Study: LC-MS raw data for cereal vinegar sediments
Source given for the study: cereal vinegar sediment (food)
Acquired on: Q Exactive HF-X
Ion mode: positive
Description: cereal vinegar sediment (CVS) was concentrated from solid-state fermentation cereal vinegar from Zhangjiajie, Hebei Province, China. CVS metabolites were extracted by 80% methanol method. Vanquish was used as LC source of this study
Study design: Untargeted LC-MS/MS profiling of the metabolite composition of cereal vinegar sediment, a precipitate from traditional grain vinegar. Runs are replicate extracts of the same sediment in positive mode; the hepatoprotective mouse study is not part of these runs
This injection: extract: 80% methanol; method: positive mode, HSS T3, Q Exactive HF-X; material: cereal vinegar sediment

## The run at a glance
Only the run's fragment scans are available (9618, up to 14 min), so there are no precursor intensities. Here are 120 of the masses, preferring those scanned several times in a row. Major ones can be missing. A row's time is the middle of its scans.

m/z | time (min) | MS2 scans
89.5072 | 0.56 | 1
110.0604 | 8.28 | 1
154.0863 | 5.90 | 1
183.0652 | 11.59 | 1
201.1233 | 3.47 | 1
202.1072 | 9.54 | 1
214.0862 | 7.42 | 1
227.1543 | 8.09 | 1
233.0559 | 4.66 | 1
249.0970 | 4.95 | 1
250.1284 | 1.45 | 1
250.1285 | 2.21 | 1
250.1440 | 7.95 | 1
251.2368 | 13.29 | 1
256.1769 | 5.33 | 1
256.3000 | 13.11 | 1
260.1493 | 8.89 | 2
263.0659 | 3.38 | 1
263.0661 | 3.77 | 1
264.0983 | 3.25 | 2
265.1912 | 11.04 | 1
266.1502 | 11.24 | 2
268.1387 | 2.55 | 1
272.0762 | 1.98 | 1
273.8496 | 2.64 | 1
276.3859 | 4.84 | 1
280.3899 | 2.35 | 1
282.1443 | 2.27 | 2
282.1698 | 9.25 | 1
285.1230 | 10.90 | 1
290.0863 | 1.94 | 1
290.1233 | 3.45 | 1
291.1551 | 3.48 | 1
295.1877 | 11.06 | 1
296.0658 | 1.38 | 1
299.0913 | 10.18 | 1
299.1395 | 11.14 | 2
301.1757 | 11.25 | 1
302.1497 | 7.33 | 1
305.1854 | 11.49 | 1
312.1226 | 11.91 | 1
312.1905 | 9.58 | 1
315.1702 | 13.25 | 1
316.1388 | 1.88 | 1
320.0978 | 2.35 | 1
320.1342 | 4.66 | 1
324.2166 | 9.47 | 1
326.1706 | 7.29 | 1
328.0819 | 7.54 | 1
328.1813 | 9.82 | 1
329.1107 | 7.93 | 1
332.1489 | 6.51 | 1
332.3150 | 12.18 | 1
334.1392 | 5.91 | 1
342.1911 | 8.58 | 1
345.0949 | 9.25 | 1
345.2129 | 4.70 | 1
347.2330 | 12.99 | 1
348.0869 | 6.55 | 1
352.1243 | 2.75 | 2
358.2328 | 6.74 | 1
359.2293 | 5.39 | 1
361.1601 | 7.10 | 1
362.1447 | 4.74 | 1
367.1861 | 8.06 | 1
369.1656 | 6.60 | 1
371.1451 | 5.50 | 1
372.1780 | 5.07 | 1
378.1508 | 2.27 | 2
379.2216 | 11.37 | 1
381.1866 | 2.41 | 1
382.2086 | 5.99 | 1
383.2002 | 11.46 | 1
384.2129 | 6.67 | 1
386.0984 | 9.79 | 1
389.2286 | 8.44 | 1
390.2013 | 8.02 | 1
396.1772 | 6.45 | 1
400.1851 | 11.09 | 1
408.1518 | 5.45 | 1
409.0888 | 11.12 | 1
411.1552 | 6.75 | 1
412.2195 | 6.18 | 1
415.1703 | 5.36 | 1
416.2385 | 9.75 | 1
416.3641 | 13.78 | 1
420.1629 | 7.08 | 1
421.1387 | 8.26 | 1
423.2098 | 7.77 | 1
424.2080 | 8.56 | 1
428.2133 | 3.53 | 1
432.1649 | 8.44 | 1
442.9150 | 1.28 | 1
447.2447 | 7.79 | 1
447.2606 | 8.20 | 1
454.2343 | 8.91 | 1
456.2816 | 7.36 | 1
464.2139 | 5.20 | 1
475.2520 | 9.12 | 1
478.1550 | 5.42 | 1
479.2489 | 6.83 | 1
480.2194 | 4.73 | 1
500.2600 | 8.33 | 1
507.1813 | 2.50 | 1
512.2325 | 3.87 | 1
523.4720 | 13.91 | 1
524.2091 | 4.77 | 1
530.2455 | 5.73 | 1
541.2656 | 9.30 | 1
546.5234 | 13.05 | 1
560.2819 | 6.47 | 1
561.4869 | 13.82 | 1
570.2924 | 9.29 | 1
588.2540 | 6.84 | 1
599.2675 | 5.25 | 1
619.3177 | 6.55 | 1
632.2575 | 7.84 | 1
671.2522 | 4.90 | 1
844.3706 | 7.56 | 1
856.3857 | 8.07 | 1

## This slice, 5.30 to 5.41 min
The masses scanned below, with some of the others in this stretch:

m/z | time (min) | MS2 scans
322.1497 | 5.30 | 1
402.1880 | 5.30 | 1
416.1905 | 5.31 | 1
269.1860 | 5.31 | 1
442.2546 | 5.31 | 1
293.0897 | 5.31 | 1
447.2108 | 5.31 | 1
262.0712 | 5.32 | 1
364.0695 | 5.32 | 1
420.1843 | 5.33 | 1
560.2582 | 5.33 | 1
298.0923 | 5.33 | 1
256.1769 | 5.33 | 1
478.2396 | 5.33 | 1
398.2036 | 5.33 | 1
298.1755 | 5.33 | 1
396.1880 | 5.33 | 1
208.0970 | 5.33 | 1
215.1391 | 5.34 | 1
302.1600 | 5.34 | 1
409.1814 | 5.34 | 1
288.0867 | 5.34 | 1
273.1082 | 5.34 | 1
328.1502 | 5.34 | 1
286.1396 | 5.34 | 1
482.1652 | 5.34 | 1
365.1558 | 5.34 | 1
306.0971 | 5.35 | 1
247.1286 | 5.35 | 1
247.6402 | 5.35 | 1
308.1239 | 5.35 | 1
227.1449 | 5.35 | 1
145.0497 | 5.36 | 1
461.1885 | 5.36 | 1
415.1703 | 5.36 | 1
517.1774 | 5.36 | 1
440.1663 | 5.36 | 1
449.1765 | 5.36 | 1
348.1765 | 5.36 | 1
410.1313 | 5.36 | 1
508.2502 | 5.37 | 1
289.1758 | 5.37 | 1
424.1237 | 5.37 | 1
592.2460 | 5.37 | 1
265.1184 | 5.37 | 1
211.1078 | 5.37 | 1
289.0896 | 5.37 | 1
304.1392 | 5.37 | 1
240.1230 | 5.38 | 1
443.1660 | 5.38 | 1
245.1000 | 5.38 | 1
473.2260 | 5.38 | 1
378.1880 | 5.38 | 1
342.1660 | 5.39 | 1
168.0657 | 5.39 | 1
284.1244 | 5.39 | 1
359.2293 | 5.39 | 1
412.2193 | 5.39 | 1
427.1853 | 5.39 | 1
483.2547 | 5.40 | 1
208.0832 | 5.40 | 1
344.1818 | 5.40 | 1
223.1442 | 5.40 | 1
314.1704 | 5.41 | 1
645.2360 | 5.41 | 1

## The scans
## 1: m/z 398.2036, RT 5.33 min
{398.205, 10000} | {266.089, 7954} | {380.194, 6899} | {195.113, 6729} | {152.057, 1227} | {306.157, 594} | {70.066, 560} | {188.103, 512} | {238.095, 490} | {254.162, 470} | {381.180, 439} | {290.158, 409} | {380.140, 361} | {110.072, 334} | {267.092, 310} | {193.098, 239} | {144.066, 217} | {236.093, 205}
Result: Neutral losses: H2O to 380.194. Ion formula probably C17H28N5O6+. The call may need more than this one scan. Estimated probability 0.69.

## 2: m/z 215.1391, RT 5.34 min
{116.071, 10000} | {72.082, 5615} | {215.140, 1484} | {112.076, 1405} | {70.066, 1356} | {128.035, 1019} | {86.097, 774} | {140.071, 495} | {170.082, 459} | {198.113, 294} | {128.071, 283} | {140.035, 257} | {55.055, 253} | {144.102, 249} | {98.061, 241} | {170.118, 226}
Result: Characteristic ions: 72.082 valine immonium. C10H18N2O3, [M+H]+: Valylproline or an isomer (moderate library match). CC(C)C(N)C(=O)N1CCCC1C(=O)O. (Organic acids and derivatives / Carboxylic acids and derivatives)

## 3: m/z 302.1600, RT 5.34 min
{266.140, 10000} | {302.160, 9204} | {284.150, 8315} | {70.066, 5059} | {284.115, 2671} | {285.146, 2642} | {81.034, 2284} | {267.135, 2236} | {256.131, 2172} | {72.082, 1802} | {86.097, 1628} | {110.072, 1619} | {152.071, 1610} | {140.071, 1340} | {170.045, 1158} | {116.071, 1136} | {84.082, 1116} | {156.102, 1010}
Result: Fragment formulas: 284.150 C14H22NO5+, 266.140 C14H20NO4+. Composition C14H24NO6+; not identified further. Estimated probability 0.98.

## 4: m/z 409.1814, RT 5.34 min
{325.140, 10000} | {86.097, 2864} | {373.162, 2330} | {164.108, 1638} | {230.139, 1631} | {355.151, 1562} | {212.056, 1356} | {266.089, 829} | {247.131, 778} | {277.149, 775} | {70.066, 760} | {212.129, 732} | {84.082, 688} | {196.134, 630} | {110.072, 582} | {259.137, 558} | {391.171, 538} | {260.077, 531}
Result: Fragment formulas: 325.140 C15H21N2O6+, 86.097 C5H12N+. Likely formula C16H28N2O10 ([M+H]+, ion C16H29N2O10+). Estimated probability 0.96. Class: Carboxylic acids and derivatives.

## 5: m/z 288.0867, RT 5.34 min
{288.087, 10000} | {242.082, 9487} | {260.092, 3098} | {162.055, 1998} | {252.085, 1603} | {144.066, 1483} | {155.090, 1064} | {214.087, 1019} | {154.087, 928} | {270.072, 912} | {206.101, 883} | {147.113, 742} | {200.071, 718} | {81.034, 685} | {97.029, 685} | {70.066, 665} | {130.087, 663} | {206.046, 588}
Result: Peaks explained: 260.092 C14H14NO4+, 242.082 C14H12NO3+, 214.087 C13H12NO2+, 162.055 C9H8NO2+. Composition C15H14NO5+; not identified further. Estimated probability 1.00.

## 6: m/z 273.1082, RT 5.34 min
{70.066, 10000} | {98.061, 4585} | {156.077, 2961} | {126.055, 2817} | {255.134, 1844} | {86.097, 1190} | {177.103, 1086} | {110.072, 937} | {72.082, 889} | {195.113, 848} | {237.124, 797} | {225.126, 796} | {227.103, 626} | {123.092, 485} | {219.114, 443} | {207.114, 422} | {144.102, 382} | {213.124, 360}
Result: Fragments: 177.103 C10H13N2O+, 126.055 C6H8NO2+, 98.061 C5H8NO+, 86.097 C5H12N+, 72.082 C4H10N+, 70.066 C4H8N+. Likely formula C11H16N2O6 ([M+H]+, ion C11H17N2O6+). Estimated probability 0.98. Class: Carboxylic acids and derivatives.

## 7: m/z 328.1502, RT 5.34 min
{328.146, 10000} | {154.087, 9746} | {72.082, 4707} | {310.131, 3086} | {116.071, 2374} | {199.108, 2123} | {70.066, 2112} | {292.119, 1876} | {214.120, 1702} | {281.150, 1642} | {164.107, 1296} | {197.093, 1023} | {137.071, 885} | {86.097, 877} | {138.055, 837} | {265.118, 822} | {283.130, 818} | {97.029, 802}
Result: Neutral losses: C5H7NO3 to 199.108. Low-mass fragments fit 154.087 C8H12NO2+, 137.071 C7H9N2O+, 116.071 C5H10NO2+, 72.082 C4H10N+, 70.066 C4H8N+. Commonly read as 70.066 (proline immonium), though other structures fit.

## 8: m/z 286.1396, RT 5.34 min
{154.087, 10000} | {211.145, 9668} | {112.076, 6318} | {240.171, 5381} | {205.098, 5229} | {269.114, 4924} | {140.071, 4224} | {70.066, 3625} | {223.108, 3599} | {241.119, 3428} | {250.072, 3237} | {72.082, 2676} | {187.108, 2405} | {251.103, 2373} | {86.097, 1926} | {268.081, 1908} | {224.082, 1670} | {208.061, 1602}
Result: Fragments: 211.145 C11H19N2O2+, 205.098 C11H13N2O2+, 154.087 C8H12NO2+, 112.076 C6H10NO+. Likely formula C12H19N3O5 ([M+H]+, ion C12H20N3O5+). Estimated probability 0.83.
Possible structures for C12H19N3O5 [M+H]+ (probability): CC(=O)N1CCCC1C(=O)NC(CCC(N)=O)C(=O)O (in silico) 7% | CC(=O)N1CCCC(C(=O)NC(CC(N)=O)C(=O)O)C1 6% | none of these 87%

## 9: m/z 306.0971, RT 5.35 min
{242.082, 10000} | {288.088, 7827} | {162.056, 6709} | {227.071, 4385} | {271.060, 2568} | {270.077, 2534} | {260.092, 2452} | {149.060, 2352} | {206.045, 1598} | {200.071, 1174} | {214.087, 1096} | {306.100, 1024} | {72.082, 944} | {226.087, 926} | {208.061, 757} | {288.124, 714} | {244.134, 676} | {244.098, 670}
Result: Assigned product ions: 288.088 C15H14NO5+, 242.082 C14H12NO3+, 227.071 C14H11O3+, 162.056 C9H8NO2+. Likely formula C15H15NO6 ([M+H]+, ion C15H16NO6+). Estimated probability 0.97.

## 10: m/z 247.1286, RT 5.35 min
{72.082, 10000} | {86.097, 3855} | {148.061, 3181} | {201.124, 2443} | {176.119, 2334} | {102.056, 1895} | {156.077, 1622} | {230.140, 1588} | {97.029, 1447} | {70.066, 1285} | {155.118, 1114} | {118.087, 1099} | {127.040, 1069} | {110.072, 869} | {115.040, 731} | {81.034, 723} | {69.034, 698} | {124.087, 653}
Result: Assigned product ions: 148.061 C5H10NO4+, 86.097 C5H12N+, 72.082 C4H10N+. Likely formula C10H18N2O5 ([M+H]+, ion C10H19N2O5+). Estimated probability 0.98. Class: Carboxylic acids and derivatives.

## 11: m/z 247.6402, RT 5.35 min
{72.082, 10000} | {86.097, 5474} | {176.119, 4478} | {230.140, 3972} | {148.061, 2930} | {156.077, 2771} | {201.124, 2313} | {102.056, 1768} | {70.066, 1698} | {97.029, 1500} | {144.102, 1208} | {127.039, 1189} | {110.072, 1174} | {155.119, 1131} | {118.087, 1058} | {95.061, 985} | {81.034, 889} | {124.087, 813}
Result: No confident match or formula.

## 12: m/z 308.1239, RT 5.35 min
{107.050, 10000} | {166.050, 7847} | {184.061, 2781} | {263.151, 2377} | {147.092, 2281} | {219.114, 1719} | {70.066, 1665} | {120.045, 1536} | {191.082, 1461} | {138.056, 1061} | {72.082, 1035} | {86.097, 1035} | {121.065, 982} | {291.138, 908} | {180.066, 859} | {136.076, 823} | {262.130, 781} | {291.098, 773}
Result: Tentative formulas, best first: C14H18N3O5+ 0.89. If right, neutral C14H17N3O5, [M+H]+. Assuming C14H18N3O5+: peaks explained: 166.050 C8H8NO3+, 107.050 C7H7O+.

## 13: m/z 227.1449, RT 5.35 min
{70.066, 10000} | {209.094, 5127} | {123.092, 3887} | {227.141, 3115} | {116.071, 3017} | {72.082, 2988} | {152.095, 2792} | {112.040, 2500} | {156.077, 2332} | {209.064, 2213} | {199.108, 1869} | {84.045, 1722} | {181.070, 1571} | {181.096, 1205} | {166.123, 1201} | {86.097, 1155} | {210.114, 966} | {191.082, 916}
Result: Unassigned.

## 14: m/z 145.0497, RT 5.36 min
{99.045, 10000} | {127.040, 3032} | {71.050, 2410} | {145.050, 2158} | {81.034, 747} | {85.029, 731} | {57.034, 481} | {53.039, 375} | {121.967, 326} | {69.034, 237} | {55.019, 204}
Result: Assigned product ions: 127.040 C6H7O3+, 99.045 C5H7O2+. Composition C6H9O4+; not identified further. Estimated probability 1.00.

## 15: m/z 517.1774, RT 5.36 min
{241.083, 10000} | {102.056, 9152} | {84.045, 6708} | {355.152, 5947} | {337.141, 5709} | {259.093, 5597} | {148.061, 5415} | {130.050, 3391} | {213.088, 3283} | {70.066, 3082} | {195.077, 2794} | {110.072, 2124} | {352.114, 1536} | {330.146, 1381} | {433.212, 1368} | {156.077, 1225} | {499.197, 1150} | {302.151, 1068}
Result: Fragments: 241.083 C10H13N2O5+, 102.056 C4H8NO2+, 84.045 C4H6NO+. Composition C20H29N4O12+; not identified further. Estimated probability 0.99.

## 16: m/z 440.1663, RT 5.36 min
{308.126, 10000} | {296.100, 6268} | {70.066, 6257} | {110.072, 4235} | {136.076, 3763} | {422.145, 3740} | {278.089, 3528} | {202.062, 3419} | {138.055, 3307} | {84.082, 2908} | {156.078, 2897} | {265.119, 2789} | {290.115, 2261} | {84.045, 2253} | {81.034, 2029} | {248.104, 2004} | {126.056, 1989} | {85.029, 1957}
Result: Neutral losses: C5H8O4 to 308.126. Low-mass fragments fit 138.055 C7H8NO2+, 136.076 C8H10NO+, 110.072 C5H8N3+, 84.082 C5H10N+, 70.066 C4H8N+. Commonly read as 136.076 (tyrosine immonium), 110.072 (histidine immonium), 84.082 (lysine or pipecolate immonium), though other structures fit. Tentative formulas, best first: C19H26N3O9+ 0.59. If right, neutral C19H25N3O9, [M+H]+.

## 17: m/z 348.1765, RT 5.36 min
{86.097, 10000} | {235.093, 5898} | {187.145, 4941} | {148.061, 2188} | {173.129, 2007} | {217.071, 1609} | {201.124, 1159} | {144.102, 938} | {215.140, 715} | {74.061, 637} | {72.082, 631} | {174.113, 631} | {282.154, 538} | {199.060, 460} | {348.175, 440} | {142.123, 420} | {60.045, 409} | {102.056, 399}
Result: Assigned ions: 235.093 C8H15N2O6+, 187.145 C9H19N2O2+, 86.097 C5H12N+. Likely formula C14H25N3O7 ([M+H]+, ion C14H26N3O7+). Estimated probability 0.96. Class: Polypeptides.
Possible structures for C14H25N3O7 [M+H]+ (probability): Ile-Thr-Asp, CCC(C)C(N)C(=O)NC(C(=O)NC(CC(=O)O)C(=O)O)C(C)O 10% | Leu-Thr-Asp, CC(C)CC(N)C(=O)NC(C(=O)NC(CC(=O)O)C(=O)O)C(C)O 7% | none of these 83%

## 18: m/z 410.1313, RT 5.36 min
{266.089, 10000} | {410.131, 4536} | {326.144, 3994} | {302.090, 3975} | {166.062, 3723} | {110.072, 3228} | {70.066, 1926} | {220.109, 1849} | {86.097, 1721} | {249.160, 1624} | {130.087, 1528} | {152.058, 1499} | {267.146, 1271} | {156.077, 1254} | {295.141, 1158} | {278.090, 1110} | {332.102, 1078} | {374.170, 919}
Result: Neutral losses: C5H8O4 to 278.090. Low-mass fragments fit 156.077 C6H10N3O2+, 130.087 C6H12NO2+, 110.072 C5H8N3+, 86.097 C5H12N+, 70.066 C4H8N+. Commonly read as 110.072 (histidine immonium), 86.097 (leucine or isoleucine immonium), 70.066 (proline immonium), though other structures fit. Tentative formulas, best first: C17H24N5O3S2+ 0.11.

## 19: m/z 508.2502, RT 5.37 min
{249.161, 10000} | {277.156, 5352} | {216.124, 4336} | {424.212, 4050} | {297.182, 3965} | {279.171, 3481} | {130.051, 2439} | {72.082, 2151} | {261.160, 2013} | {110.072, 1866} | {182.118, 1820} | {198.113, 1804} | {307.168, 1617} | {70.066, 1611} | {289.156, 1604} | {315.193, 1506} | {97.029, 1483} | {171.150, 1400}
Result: Low-mass fragments fit 130.051 C5H8NO3+, 110.072 C5H8N3+, 97.029 C5H5O2+, 72.082 C4H10N+, 70.066 C4H8N+. Commonly read as 110.072 (histidine immonium), 70.066 (proline immonium), though other structures fit.

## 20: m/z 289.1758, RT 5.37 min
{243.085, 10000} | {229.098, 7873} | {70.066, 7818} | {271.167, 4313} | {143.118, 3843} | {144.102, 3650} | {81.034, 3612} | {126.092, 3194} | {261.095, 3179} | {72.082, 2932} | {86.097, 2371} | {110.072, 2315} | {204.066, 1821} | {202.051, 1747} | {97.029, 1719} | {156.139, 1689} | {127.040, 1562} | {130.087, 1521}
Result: Neutral losses: H2O to 271.167, C6H10O4 to 143.118, C8H13NO5 to 86.097. Peaks explained: 271.167 C13H23N2O4+, 144.102 C7H14NO2+, 143.118 C7H15N2O+, 126.092 C7H12NO+, 81.034 C5H5O+, 70.066 C4H8N+. Likely formula C13H24N2O5 ([M+H]+, ion C13H25N2O5+). Estimated probability 0.80.

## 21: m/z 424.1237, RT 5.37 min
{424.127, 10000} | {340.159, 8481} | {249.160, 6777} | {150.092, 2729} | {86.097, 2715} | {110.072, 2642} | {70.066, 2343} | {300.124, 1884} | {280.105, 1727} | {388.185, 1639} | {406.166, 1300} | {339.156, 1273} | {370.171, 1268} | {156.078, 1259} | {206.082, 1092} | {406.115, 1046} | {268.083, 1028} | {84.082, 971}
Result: Neutral losses: H2O to 406.115. Low-mass fragments fit 156.078 C6H10N3O2+, 150.092 C9H12NO+, 110.072 C5H8N3+, 86.097 C5H12N+, 70.066 C4H8N+. Commonly read as 110.072 (histidine immonium), 86.097 (leucine or isoleucine immonium), 70.066 (proline immonium), though other structures fit.

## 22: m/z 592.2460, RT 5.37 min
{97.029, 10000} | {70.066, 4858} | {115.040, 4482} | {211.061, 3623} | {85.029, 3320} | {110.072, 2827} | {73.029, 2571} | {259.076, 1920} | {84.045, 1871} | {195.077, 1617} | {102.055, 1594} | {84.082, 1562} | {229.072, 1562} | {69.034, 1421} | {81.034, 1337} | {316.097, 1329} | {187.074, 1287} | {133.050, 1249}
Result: Low-mass fragments fit 115.040 C5H7O3+, 110.072 C5H8N3+, 97.029 C5H5O2+, 85.029 C4H5O2+, 70.066 C4H8N+. Commonly read as 110.072 (histidine immonium), 70.066 (proline immonium), though other structures fit. Tentative formulas, best first: C23H38N5O13+ 0.46.

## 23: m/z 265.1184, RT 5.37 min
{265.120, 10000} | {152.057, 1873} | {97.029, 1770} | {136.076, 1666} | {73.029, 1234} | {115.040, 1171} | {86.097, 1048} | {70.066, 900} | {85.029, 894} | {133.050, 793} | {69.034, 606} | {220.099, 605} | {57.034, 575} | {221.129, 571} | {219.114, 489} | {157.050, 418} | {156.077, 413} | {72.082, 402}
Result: Neutral losses: CO2 to 221.129, CH3NO to 220.099, CH2O2 to 219.114, C5H7NO3 to 136.076. Fragment formulas: 136.076 C8H10NO+, 115.040 C5H7O3+, 97.029 C5H5O2+, 73.029 C3H5O2+. Composition C13H17N2O4+; not identified further. Estimated probability 0.97.

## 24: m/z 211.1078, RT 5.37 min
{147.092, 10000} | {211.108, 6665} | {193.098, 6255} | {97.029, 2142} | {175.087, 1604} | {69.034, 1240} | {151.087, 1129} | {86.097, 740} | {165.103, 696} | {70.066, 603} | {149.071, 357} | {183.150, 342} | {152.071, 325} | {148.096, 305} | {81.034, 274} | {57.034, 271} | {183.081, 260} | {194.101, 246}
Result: Peaks explained: 193.098 C10H13N2O2+, 175.087 C10H11N2O+, 151.087 C8H11N2O+, 147.092 C9H11N2+, 97.029 C5H5O2+, 69.034 C4H5O+. Composition C10H15N2O3+; not identified further. Estimated probability 1.00.

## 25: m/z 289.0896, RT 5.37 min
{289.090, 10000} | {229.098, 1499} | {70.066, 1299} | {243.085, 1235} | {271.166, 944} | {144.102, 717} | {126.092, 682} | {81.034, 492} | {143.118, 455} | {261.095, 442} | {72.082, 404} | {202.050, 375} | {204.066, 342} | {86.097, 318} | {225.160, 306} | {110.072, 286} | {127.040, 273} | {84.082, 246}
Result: Neutral losses: CO to 261.095, CH2O2 to 243.085. Ion formula probably C15H14NO5+. What was isolated is the M+1 isotope of that ion.

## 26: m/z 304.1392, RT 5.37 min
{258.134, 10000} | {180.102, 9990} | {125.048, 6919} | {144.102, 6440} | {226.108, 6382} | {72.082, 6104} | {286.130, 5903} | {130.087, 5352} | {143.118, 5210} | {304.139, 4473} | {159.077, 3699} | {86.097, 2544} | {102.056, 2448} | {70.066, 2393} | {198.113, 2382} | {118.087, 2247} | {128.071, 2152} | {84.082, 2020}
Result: Fragment formulas: 258.134 C12H20NO5+, 180.102 C10H14NO2+, 144.102 C7H14NO2+. Composition C13H22NO7+; not identified further. Estimated probability 0.99.

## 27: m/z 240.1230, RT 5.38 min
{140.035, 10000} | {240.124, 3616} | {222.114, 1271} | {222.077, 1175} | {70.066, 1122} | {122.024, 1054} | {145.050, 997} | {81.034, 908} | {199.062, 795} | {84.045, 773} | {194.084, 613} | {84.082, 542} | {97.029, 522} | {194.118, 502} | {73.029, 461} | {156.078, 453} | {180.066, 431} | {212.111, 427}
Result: Fragment formulas: 222.114 C12H16NO3+, 145.050 C6H9O4+, 140.035 C6H6NO3+, 122.024 C6H4NO2+, 81.034 C5H5O+, 70.066 C4H8N+. Composition C12H18NO4+; not identified further. Estimated probability 1.00.

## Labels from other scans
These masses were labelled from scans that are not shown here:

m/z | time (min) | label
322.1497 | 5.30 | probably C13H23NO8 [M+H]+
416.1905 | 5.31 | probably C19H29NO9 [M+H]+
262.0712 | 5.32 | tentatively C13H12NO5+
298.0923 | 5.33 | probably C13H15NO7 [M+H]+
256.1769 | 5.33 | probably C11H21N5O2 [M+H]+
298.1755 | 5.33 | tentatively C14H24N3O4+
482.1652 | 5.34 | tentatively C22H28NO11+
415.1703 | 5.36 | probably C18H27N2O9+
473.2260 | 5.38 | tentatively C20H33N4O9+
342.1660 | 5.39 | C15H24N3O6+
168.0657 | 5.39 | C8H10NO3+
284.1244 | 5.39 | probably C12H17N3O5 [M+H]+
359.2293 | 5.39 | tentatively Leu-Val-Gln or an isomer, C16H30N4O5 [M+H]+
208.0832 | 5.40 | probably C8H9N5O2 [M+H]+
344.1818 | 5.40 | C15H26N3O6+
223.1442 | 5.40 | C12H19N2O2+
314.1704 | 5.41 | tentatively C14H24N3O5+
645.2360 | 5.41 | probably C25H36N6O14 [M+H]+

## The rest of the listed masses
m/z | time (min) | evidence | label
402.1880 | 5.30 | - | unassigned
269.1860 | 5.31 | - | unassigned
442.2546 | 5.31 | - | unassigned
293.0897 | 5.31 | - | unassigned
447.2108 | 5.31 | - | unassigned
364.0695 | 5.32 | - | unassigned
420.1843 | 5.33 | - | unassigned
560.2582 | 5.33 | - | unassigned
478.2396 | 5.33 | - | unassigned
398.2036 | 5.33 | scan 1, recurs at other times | tentatively C17H28N5O6+ (perhaps background, or a peak's tail)
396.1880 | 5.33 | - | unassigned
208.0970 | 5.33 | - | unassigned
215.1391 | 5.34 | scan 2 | tentatively Valylproline or an isomer, C10H18N2O3 [M+H]+
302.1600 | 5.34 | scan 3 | C14H24NO6+
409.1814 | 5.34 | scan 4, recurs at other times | probably C16H28N2O10 [M+H]+ (perhaps background, or a peak's tail)
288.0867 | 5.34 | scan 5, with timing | probably [M+H-H2O]+ of the molecule that gives 306.0971 (C15H15NO6)
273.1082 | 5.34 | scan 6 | probably C11H16N2O6 [M+H]+
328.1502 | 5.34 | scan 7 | unassigned
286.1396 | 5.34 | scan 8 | probably C12H19N3O5 [M+H]+
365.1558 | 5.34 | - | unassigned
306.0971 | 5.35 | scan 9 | probably C15H15NO6 [M+H]+
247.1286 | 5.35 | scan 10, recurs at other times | probably C10H18N2O5 [M+H]+ (perhaps background, or a peak's tail)
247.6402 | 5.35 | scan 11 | unassigned
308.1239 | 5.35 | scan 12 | unassigned
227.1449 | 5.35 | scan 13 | unassigned
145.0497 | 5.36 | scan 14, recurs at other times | C6H9O4+ (perhaps background, or a peak's tail)
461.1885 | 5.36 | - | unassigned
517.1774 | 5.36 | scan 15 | C20H29N4O12+
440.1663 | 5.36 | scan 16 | unassigned
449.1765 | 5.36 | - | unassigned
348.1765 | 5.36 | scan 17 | probably C14H25N3O7 [M+H]+
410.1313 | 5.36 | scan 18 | unassigned
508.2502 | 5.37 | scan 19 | unassigned
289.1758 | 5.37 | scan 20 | probably C13H24N2O5 [M+H]+
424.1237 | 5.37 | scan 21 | unassigned
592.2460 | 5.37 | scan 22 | unassigned
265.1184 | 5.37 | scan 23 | C13H17N2O4+
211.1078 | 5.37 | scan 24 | C10H15N2O3+
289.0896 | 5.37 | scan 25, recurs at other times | perhaps an isotope peak of C15H14NO5+ (perhaps background, or a peak's tail)
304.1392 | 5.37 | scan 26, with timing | probably [M+H-H2O]+ of the molecule that gives 322.1497 (C13H23NO8)
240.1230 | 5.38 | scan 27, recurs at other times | C12H18NO4+ (perhaps background, or a peak's tail)
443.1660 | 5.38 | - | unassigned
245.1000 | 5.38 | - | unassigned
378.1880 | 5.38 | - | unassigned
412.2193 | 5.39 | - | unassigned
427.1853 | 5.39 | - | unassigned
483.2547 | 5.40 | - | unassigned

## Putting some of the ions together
- At 5.30 min, 2 masses probably come from one molecule, C13H23NO8: 322.1497 [M+H]+ and 304.1392 [M+H-H2O]+.
- At 5.35 min, 2 masses probably come from one molecule, C15H15NO6: 306.0971 [M+H]+ and 288.0867 [M+H-H2O]+.